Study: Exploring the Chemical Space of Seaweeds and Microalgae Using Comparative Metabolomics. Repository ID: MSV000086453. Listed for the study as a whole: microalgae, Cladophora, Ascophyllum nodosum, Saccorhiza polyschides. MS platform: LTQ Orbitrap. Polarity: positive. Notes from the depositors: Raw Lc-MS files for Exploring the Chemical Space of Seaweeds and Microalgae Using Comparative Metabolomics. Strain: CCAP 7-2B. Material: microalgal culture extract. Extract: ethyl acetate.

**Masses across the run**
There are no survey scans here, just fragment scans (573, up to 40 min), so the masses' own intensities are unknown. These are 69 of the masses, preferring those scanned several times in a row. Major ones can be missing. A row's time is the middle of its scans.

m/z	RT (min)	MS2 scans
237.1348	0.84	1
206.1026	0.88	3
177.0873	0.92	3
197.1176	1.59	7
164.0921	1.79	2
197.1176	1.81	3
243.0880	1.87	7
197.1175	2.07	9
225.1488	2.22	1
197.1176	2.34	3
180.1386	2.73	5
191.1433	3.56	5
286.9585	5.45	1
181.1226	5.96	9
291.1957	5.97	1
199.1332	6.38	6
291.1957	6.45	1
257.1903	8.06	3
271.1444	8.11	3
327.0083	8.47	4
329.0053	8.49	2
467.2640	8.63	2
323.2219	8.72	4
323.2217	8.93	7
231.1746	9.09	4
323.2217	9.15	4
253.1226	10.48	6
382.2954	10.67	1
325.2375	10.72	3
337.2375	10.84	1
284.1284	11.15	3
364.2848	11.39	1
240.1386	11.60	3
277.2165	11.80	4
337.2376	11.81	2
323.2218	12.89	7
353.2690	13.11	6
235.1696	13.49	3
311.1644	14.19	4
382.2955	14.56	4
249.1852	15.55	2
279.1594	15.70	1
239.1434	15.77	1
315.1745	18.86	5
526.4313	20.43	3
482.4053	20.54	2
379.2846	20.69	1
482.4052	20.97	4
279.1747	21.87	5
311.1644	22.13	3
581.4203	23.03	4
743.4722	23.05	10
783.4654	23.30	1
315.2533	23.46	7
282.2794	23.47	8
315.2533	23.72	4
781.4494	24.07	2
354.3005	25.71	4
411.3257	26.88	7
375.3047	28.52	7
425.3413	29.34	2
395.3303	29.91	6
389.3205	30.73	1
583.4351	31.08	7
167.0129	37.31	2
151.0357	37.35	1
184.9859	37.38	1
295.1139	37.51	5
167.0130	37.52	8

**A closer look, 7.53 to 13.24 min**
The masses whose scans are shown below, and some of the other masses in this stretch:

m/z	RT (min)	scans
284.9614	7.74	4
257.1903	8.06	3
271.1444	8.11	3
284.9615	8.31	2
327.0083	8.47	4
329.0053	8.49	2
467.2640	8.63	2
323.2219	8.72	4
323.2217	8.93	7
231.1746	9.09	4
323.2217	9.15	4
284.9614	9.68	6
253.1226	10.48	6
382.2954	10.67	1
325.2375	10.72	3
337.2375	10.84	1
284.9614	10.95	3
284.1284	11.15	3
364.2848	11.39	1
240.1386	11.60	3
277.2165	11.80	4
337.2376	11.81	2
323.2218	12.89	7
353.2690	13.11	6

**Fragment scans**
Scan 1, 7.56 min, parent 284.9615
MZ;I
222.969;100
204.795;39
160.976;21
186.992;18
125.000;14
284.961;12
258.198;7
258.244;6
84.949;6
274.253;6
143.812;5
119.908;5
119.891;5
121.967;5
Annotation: [M+H]+ of C6H12Cl3O4P; best candidate, uncertain: Tris(2-chloroethyl) phosphate, O=P(OCCCl)(OCCCl)OCCCl. Confidence 0.66. Class: Organic phosphoric acids and derivatives. This scan alone may not settle the call.
Ranked candidates for C6H12Cl3O4P [M+H]+: Tris(2-chloroethyl) phosphate, O=P(OCCCl)(OCCCl)OCCCl 66%; not listed 34%

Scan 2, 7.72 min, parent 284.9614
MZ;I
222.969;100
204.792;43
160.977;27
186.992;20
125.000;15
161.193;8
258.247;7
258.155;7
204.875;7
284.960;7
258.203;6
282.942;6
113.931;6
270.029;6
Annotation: Likely Tris(2-chloroethyl) phosphate, O=P(OCCCl)(OCCCl)OCCCl (C6H12Cl3O4P, [M+H]+). This scan alone may not settle the call. Confidence 0.80.
Ranked candidates for C6H12Cl3O4P [M+H]+: Tris(2-chloroethyl) phosphate, O=P(OCCCl)(OCCCl)OCCCl 80%; not listed 20%

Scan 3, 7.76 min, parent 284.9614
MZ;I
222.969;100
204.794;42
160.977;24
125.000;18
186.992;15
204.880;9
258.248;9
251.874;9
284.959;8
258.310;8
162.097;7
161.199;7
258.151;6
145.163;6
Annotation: Likely Tris(2-chloroethyl) phosphate, O=P(OCCCl)(OCCCl)OCCCl (C6H12Cl3O4P, [M+H]+). This scan alone may not settle the call. Confidence 0.80.
Ranked candidates for C6H12Cl3O4P [M+H]+: Tris(2-chloroethyl) phosphate, O=P(OCCCl)(OCCCl)OCCCl 80%; not listed 20%

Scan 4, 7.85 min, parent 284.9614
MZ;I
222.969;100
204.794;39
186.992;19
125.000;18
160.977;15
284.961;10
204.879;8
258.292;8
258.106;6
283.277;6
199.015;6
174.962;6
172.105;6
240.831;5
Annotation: Likely Tris(2-chloroethyl) phosphate, O=P(OCCCl)(OCCCl)OCCCl (C6H12Cl3O4P, [M+H]+). Confidence 0.89. Class: Organic phosphoric acids and derivatives. This scan alone may not settle the call.
Ranked candidates for C6H12Cl3O4P [M+H]+: Tris(2-chloroethyl) phosphate, O=P(OCCCl)(OCCCl)OCCCl 89%; not listed 11%

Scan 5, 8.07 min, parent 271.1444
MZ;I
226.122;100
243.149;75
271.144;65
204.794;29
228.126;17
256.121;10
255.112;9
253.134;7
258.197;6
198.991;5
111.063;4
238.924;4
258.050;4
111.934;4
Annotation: Likely formula C16H18N2O2 ([M+H]+, ion C16H19N2O2+). Confidence 0.89.
Peak assignments: 271.144: C16H19N2O2+ (precursor); 256.121: C15H16N2O2+•; 253.134: C16H17N2O+ (H2O lost); 243.149: C15H19N2O+ (CO lost); 226.122: C15H16NO+ (CH3NO lost)

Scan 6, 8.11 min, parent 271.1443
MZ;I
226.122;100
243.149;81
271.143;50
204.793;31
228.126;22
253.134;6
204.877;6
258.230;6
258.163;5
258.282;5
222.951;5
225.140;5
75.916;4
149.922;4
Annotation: Ion formula C16H19N2O2+; adduct and structure open. This scan alone may not settle the call. Confidence 0.97.
Peak assignments: 271.143: C16H19N2O2+ (precursor); 253.134: C16H17N2O+ (H2O lost); 243.149: C15H19N2O+ (CO lost); 226.122: C15H16NO+ (CH3NO lost)

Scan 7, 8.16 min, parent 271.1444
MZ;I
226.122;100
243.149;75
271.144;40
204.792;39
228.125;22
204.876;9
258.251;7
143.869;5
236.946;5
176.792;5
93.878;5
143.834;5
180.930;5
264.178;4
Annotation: Ion formula C16H19N2O2+; adduct and structure open. This scan alone may not settle the call. Confidence 0.97.
Peak assignments: 271.144: C16H19N2O2+ (precursor); 243.149: C15H19N2O+ (CO lost); 226.122: C15H16NO+ (CH3NO lost)

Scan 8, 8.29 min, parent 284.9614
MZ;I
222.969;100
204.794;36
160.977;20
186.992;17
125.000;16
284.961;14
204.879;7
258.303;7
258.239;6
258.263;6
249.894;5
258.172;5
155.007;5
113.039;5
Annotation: Likely Tris(2-chloroethyl) phosphate, O=P(OCCCl)(OCCCl)OCCCl (C6H12Cl3O4P, [M+H]+). This scan alone may not settle the call. Confidence 0.80.
Ranked candidates for C6H12Cl3O4P [M+H]+: Tris(2-chloroethyl) phosphate, O=P(OCCCl)(OCCCl)OCCCl 80%; not listed 20%

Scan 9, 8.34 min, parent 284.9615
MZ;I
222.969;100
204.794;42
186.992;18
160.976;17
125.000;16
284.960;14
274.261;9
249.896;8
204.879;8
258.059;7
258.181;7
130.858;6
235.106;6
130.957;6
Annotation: Likely Tris(2-chloroethyl) phosphate, O=P(OCCCl)(OCCCl)OCCCl (C6H12Cl3O4P, [M+H]+). This scan alone may not settle the call. Confidence 0.80.
Ranked candidates for C6H12Cl3O4P [M+H]+: Tris(2-chloroethyl) phosphate, O=P(OCCCl)(OCCCl)OCCCl 80%; not listed 20%

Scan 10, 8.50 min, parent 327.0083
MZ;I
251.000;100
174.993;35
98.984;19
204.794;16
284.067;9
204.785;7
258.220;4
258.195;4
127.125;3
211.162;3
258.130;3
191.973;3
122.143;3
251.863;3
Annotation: Ion formula C9H19Cl3O4P+; adduct and structure open. This scan alone may not settle the call.

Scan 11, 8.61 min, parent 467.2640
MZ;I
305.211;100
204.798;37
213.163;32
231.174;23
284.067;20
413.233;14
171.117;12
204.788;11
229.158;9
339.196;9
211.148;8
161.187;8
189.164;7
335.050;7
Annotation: Likely formula C25H38O8 ([M+H]+, ion C25H39O8+). Confidence 0.71.
Peak assignments: 413.233: C25H33O5+ (3 H2O lost); 339.196: C22H27O3+; 305.211: C19H29O3+; 231.174: C16H23O+; 229.158: C16H21O+; 213.163: C16H21+; 211.148: C16H19+; 189.164: C14H21+; 171.117: C13H15+

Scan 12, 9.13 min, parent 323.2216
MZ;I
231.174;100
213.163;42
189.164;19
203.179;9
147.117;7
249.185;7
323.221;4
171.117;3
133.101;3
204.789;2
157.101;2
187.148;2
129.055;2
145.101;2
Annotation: Ion formula C19H31O4+; adduct and structure open. Confidence 1.00.
Peak assignments: 323.221: C19H31O4+ (precursor); 249.185: C16H25O2+ (C3H6O2 lost); 231.174: C16H23O+ (C3H8O3 lost); 213.163: C16H21+; 203.179: C15H23+; 189.164: C14H21+; 147.117: C11H15+

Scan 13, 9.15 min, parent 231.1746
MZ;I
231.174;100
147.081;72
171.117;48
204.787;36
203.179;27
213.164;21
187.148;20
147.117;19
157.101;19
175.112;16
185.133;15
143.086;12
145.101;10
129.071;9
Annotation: Ion formula C16H23O+; adduct and structure open. Confidence 1.00.
Peak assignments: 231.174: C16H23O+ (precursor); 213.164: C16H21+ (H2O lost); 203.179: C15H23+ (CO lost); 187.148: C14H19+ (C2H4O lost); 185.133: C14H17+ (C2H6O lost); 175.112: C12H15O+ (C4H8 lost); 171.117: C13H15+ (C3H8O lost); 157.101: C12H13+ (C4H10O lost); 147.117: C11H15+ (C5H8O lost); 147.081: C10H11O+ (C6H12 lost); 145.101: C11H13+ (C5H10O lost); 143.086: C11H11+ (C5H12O lost); 129.071: C10H9+

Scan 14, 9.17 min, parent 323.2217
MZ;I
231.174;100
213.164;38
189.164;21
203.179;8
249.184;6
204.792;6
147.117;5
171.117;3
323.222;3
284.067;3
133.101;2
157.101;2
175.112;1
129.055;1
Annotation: Ion formula C19H31O4+; adduct and structure open. Confidence 1.00.
Peak assignments: 323.222: C19H31O4+ (precursor); 249.184: C16H25O2+ (C3H6O2 lost); 231.174: C16H23O+ (C3H8O3 lost); 213.164: C16H21+; 203.179: C15H23+; 189.164: C14H21+; 147.117: C11H15+

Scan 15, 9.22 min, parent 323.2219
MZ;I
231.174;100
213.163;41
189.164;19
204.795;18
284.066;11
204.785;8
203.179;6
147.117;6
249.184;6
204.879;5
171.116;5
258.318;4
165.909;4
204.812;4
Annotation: Ion formula C19H31O4+; adduct and structure open. Confidence 1.00.
Peak assignments: 249.184: C16H25O2+ (C3H6O2 lost); 231.174: C16H23O+ (C3H8O3 lost); 213.163: C16H21+; 203.179: C15H23+; 189.164: C14H21+; 171.116: C13H15+; 147.117: C11H15+

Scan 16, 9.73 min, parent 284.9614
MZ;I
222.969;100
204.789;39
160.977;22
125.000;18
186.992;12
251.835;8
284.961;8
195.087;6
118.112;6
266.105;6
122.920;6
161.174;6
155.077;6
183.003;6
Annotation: [M+H]+ of C6H12Cl3O4P; best candidate, uncertain: Tris(2-chloroethyl) phosphate, O=P(OCCCl)(OCCCl)OCCCl. This scan alone may not settle the call. Confidence 0.57.
Ranked candidates for C6H12Cl3O4P [M+H]+: Tris(2-chloroethyl) phosphate, O=P(OCCCl)(OCCCl)OCCCl 57%; not listed 43%

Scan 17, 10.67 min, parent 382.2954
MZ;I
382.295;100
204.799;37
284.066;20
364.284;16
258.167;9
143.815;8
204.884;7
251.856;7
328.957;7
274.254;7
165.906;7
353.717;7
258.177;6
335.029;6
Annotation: Ion formula probably C22H40NO4+.

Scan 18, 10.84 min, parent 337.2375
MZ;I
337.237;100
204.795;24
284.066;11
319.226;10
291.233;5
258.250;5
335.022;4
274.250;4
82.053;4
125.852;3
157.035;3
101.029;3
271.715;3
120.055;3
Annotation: Ion formula probably C20H33O4+.

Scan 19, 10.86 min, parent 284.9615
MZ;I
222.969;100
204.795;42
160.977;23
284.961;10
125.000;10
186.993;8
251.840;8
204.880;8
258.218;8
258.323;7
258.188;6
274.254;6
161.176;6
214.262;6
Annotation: [M+H]+ of C6H12Cl3O4P; best candidate, uncertain: Tris(2-chloroethyl) phosphate, O=P(OCCCl)(OCCCl)OCCCl. Confidence 0.61. Class: Organic phosphoric acids and derivatives.
Ranked candidates for C6H12Cl3O4P [M+H]+: Tris(2-chloroethyl) phosphate, O=P(OCCCl)(OCCCl)OCCCl 61%; not listed 39%

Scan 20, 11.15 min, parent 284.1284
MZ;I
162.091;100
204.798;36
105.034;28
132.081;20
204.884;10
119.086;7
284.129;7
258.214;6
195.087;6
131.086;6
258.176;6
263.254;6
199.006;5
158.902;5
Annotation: Likely formula C17H17NO3 ([M+H]+, ion C17H18NO3+). This scan alone may not settle the call. Confidence 0.76.
Peak assignments: 284.129: C17H18NO3+ (precursor); 162.091: C10H12NO+; 132.081: C9H10N+; 131.086: C10H11+; 119.086: C9H11+; 105.034: C7H5O+

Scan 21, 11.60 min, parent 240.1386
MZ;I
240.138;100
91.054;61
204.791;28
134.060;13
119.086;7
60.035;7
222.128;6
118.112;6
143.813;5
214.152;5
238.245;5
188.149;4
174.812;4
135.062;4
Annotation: Likely formula C16H17NO ([M+H]+, ion C16H18NO+). This scan alone may not settle the call. Confidence 0.75.
Peak assignments: 240.138: C16H18NO+ (precursor); 222.128: C16H16N+ (H2O lost); 134.060: C8H8NO+; 119.086: C9H11+; 91.054: C7H7+

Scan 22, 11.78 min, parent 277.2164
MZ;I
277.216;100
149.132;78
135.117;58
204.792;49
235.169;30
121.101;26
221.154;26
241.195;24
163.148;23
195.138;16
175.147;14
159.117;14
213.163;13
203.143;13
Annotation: Ion formula C18H29O2+; adduct and structure open. Confidence 1.00. Class: Fatty Acyls.
Peak assignments: 277.216: C18H29O2+ (precursor); 241.195: C18H25+ (2 H2O lost); 235.169: C15H23O2+ (C3H6 lost); 221.154: C14H21O2+ (C4H8 lost); 213.163: C16H21+; 203.143: C14H19O+ (C4H10O lost); 195.138: C12H19O2+ (C6H10 lost); 175.147: C13H19+; 163.148: C12H19+; 159.117: C12H15+; 149.132: C11H17+; 135.117: C10H15+; 121.101: C9H13+

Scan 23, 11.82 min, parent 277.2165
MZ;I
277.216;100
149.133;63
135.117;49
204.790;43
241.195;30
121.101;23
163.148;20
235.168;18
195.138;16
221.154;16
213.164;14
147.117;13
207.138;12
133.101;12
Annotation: Ion formula C18H29O2+; adduct and structure open. Confidence 1.00. Class: Fatty Acyls.
Peak assignments: 277.216: C18H29O2+ (precursor); 241.195: C18H25+ (2 H2O lost); 235.168: C15H23O2+ (C3H6 lost); 221.154: C14H21O2+ (C4H8 lost); 213.164: C16H21+; 207.138: C13H19O2+ (C5H10 lost); 195.138: C12H19O2+ (C6H10 lost); 163.148: C12H19+; 149.133: C11H17+; 147.117: C11H15+; 135.117: C10H15+; 133.101: C10H13+; 121.101: C9H13+

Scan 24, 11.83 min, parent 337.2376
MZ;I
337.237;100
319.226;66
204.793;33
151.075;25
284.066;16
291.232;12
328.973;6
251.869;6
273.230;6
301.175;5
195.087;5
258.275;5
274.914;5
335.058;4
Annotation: Likely formula C20H32O4 ([M+H]+, ion C20H33O4+). Confidence 0.76.
Peak assignments: 337.237: C20H33O4+ (precursor); 319.226: C20H31O3+ (H2O lost); 291.232: C19H31O2+ (CH2O2 lost); 151.075: C9H11O2+

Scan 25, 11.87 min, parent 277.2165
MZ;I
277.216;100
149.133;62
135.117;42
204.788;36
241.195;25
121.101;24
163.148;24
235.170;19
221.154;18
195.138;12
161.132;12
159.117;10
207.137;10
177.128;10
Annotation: Ion formula C18H29O2+; adduct and structure open. Confidence 1.00. Class: Fatty Acyls.
Peak assignments: 277.216: C18H29O2+ (precursor); 241.195: C18H25+ (2 H2O lost); 235.170: C15H23O2+ (C3H6 lost); 221.154: C14H21O2+ (C4H8 lost); 207.137: C13H19O2+ (C5H10 lost); 195.138: C12H19O2+ (C6H10 lost); 177.128: C12H17O+; 163.148: C12H19+; 161.132: C12H17+; 159.117: C12H15+; 149.133: C11H17+; 135.117: C10H15+; 121.101: C9H13+

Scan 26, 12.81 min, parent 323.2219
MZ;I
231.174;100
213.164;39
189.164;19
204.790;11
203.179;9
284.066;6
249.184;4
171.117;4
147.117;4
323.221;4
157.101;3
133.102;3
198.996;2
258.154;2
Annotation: Ion formula C19H31O4+; adduct and structure open. Confidence 1.00.
Peak assignments: 323.221: C19H31O4+ (precursor); 249.184: C16H25O2+ (C3H6O2 lost); 231.174: C16H23O+ (C3H8O3 lost); 213.164: C16H21+; 203.179: C15H23+; 189.164: C14H21+; 171.117: C13H15+; 147.117: C11H15+

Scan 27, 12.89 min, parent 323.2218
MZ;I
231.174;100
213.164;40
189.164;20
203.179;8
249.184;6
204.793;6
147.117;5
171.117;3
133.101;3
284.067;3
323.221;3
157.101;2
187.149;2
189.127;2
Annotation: Ion formula C19H31O4+; adduct and structure open. Confidence 1.00.
Peak assignments: 323.221: C19H31O4+ (precursor); 249.184: C16H25O2+ (C3H6O2 lost); 231.174: C16H23O+ (C3H8O3 lost); 213.164: C16H21+; 203.179: C15H23+; 189.164: C14H21+; 147.117: C11H15+

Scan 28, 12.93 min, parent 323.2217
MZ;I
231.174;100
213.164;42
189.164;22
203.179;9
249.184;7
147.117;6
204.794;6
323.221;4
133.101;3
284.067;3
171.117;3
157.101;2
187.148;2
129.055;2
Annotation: Ion formula C19H31O4+; adduct and structure open. Confidence 1.00.
Peak assignments: 323.221: C19H31O4+ (precursor); 249.184: C16H25O2+ (C3H6O2 lost); 231.174: C16H23O+ (C3H8O3 lost); 213.164: C16H21+; 203.179: C15H23+; 189.164: C14H21+; 147.117: C11H15+

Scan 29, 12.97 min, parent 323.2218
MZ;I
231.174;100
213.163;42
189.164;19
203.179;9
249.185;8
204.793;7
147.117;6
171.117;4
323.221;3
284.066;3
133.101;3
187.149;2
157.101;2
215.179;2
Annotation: Ion formula C19H31O4+; adduct and structure open. Confidence 1.00.
Peak assignments: 323.221: C19H31O4+ (precursor); 249.185: C16H25O2+ (C3H6O2 lost); 231.174: C16H23O+ (C3H8O3 lost); 213.163: C16H21+; 203.179: C15H23+; 189.164: C14H21+; 147.117: C11H15+

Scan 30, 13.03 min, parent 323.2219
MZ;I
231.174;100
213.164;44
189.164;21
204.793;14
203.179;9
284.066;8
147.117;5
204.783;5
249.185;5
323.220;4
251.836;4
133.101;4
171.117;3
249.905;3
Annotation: Ion formula C19H31O4+; adduct and structure open. Confidence 1.00.
Peak assignments: 323.220: C19H31O4+ (precursor); 249.185: C16H25O2+ (C3H6O2 lost); 231.174: C16H23O+ (C3H8O3 lost); 213.164: C16H21+; 203.179: C15H23+; 189.164: C14H21+; 147.117: C11H15+

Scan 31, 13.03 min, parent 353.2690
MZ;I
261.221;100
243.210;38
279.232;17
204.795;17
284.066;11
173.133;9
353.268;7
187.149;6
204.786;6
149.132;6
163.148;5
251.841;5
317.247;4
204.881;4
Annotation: Likely formula C21H36O4 ([M+H]+, ion C21H37O4+). Confidence 0.85.
Peak assignments: 353.268: C21H37O4+ (precursor); 317.247: C21H33O2+ (2 H2O lost); 279.232: C18H31O2+ (C3H6O2 lost); 261.221: C18H29O+ (C3H8O3 lost); 243.210: C18H27+; 187.149: C14H19+; 173.133: C13H17+; 163.148: C12H19+; 149.132: C11H17+

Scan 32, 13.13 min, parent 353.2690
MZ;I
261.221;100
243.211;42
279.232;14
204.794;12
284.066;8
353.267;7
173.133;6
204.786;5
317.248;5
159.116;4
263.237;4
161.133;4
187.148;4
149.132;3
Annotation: Likely formula C21H36O4 ([M+H]+, ion C21H37O4+). Confidence 0.88.
Peak assignments: 353.267: C21H37O4+ (precursor); 317.248: C21H33O2+ (2 H2O lost); 279.232: C18H31O2+ (C3H6O2 lost); 261.221: C18H29O+ (C3H8O3 lost); 243.211: C18H27+; 173.133: C13H17+; 159.116: C12H15+

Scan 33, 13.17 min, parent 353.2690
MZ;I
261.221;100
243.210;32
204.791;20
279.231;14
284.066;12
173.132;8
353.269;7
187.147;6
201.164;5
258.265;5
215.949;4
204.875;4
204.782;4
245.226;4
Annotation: Likely formula C21H36O4 ([M+H]+, ion C21H37O4+). Confidence 0.86.
Peak assignments: 353.269: C21H37O4+ (precursor); 279.231: C18H31O2+ (C3H6O2 lost); 261.221: C18H29O+ (C3H8O3 lost); 243.210: C18H27+; 187.147: C14H19+; 173.132: C13H17+

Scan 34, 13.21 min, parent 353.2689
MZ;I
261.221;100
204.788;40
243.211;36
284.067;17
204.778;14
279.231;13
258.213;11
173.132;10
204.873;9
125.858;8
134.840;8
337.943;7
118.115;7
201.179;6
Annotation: Likely formula C21H36O4 ([M+H]+, ion C21H37O4+). Confidence 0.74.
Peak assignments: 261.221: C18H29O+ (C3H8O3 lost); 243.211: C18H27+; 173.132: C13H17+

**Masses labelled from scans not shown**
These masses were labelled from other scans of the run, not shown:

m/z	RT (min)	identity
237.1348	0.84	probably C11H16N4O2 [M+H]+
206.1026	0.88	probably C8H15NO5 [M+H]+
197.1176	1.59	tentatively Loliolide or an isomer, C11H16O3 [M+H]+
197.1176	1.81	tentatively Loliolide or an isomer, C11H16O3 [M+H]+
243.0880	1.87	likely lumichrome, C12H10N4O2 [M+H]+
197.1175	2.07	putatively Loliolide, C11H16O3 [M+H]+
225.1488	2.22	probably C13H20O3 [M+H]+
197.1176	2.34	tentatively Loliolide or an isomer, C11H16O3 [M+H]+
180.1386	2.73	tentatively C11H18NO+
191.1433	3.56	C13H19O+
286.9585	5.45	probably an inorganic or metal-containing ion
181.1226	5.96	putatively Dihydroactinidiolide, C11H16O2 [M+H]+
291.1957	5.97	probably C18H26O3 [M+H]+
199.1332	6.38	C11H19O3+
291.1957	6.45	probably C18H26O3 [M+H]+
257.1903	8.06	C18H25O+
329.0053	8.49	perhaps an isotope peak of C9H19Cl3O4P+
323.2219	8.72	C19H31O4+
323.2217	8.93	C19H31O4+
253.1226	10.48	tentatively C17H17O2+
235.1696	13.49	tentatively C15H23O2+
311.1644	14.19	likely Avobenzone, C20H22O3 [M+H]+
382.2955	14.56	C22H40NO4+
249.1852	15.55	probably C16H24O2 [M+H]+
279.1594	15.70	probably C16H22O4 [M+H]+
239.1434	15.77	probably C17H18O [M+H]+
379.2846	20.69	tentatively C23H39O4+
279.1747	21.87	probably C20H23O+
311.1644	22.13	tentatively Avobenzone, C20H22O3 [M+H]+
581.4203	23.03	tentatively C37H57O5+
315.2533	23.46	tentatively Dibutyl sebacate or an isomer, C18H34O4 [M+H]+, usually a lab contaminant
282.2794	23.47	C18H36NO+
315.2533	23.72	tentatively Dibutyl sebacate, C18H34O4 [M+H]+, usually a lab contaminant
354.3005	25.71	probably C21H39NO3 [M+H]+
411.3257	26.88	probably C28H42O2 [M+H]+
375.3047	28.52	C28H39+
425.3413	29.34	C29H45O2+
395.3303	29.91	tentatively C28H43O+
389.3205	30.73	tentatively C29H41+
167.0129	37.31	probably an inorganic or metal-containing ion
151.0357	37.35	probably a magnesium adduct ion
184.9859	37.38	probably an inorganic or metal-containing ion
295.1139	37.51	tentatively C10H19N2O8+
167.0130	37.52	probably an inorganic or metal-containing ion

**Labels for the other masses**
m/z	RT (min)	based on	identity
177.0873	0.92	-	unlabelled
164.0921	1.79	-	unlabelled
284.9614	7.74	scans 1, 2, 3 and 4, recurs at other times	likely Tris(2-chloroethyl) phosphate, C6H12Cl3O4P [M+H]+, usually a lab contaminant (perhaps background, or a peak's tail)
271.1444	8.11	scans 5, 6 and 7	probably C16H18N2O2 [M+H]+
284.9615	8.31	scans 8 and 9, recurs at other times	likely Tris(2-chloroethyl) phosphate, C6H12Cl3O4P [M+H]+, usually a lab contaminant (perhaps background, or a peak's tail)
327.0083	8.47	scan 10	probably C9H19Cl3O4P+
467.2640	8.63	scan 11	probably C25H38O8 [M+H]+
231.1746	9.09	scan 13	C16H23O+
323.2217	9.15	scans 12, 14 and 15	C19H31O4+
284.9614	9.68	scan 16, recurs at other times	tentatively Tris(2-chloroethyl) phosphate, C6H12Cl3O4P [M+H]+, usually a lab contaminant (perhaps background, or a peak's tail)
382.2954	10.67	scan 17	tentatively C22H40NO4+
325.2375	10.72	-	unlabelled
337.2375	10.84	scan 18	tentatively C20H33O4+
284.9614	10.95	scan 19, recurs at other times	tentatively Tris(2-chloroethyl) phosphate, C6H12Cl3O4P [M+H]+, usually a lab contaminant (perhaps background, or a peak's tail)
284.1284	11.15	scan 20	probably C17H17NO3 [M+H]+
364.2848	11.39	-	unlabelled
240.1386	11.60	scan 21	probably C16H17NO [M+H]+
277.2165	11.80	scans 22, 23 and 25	C18H29O2+
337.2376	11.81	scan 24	probably C20H32O4 [M+H]+
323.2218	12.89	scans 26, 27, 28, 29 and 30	C19H31O4+
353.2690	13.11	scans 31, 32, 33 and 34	probably C21H36O4 [M+H]+
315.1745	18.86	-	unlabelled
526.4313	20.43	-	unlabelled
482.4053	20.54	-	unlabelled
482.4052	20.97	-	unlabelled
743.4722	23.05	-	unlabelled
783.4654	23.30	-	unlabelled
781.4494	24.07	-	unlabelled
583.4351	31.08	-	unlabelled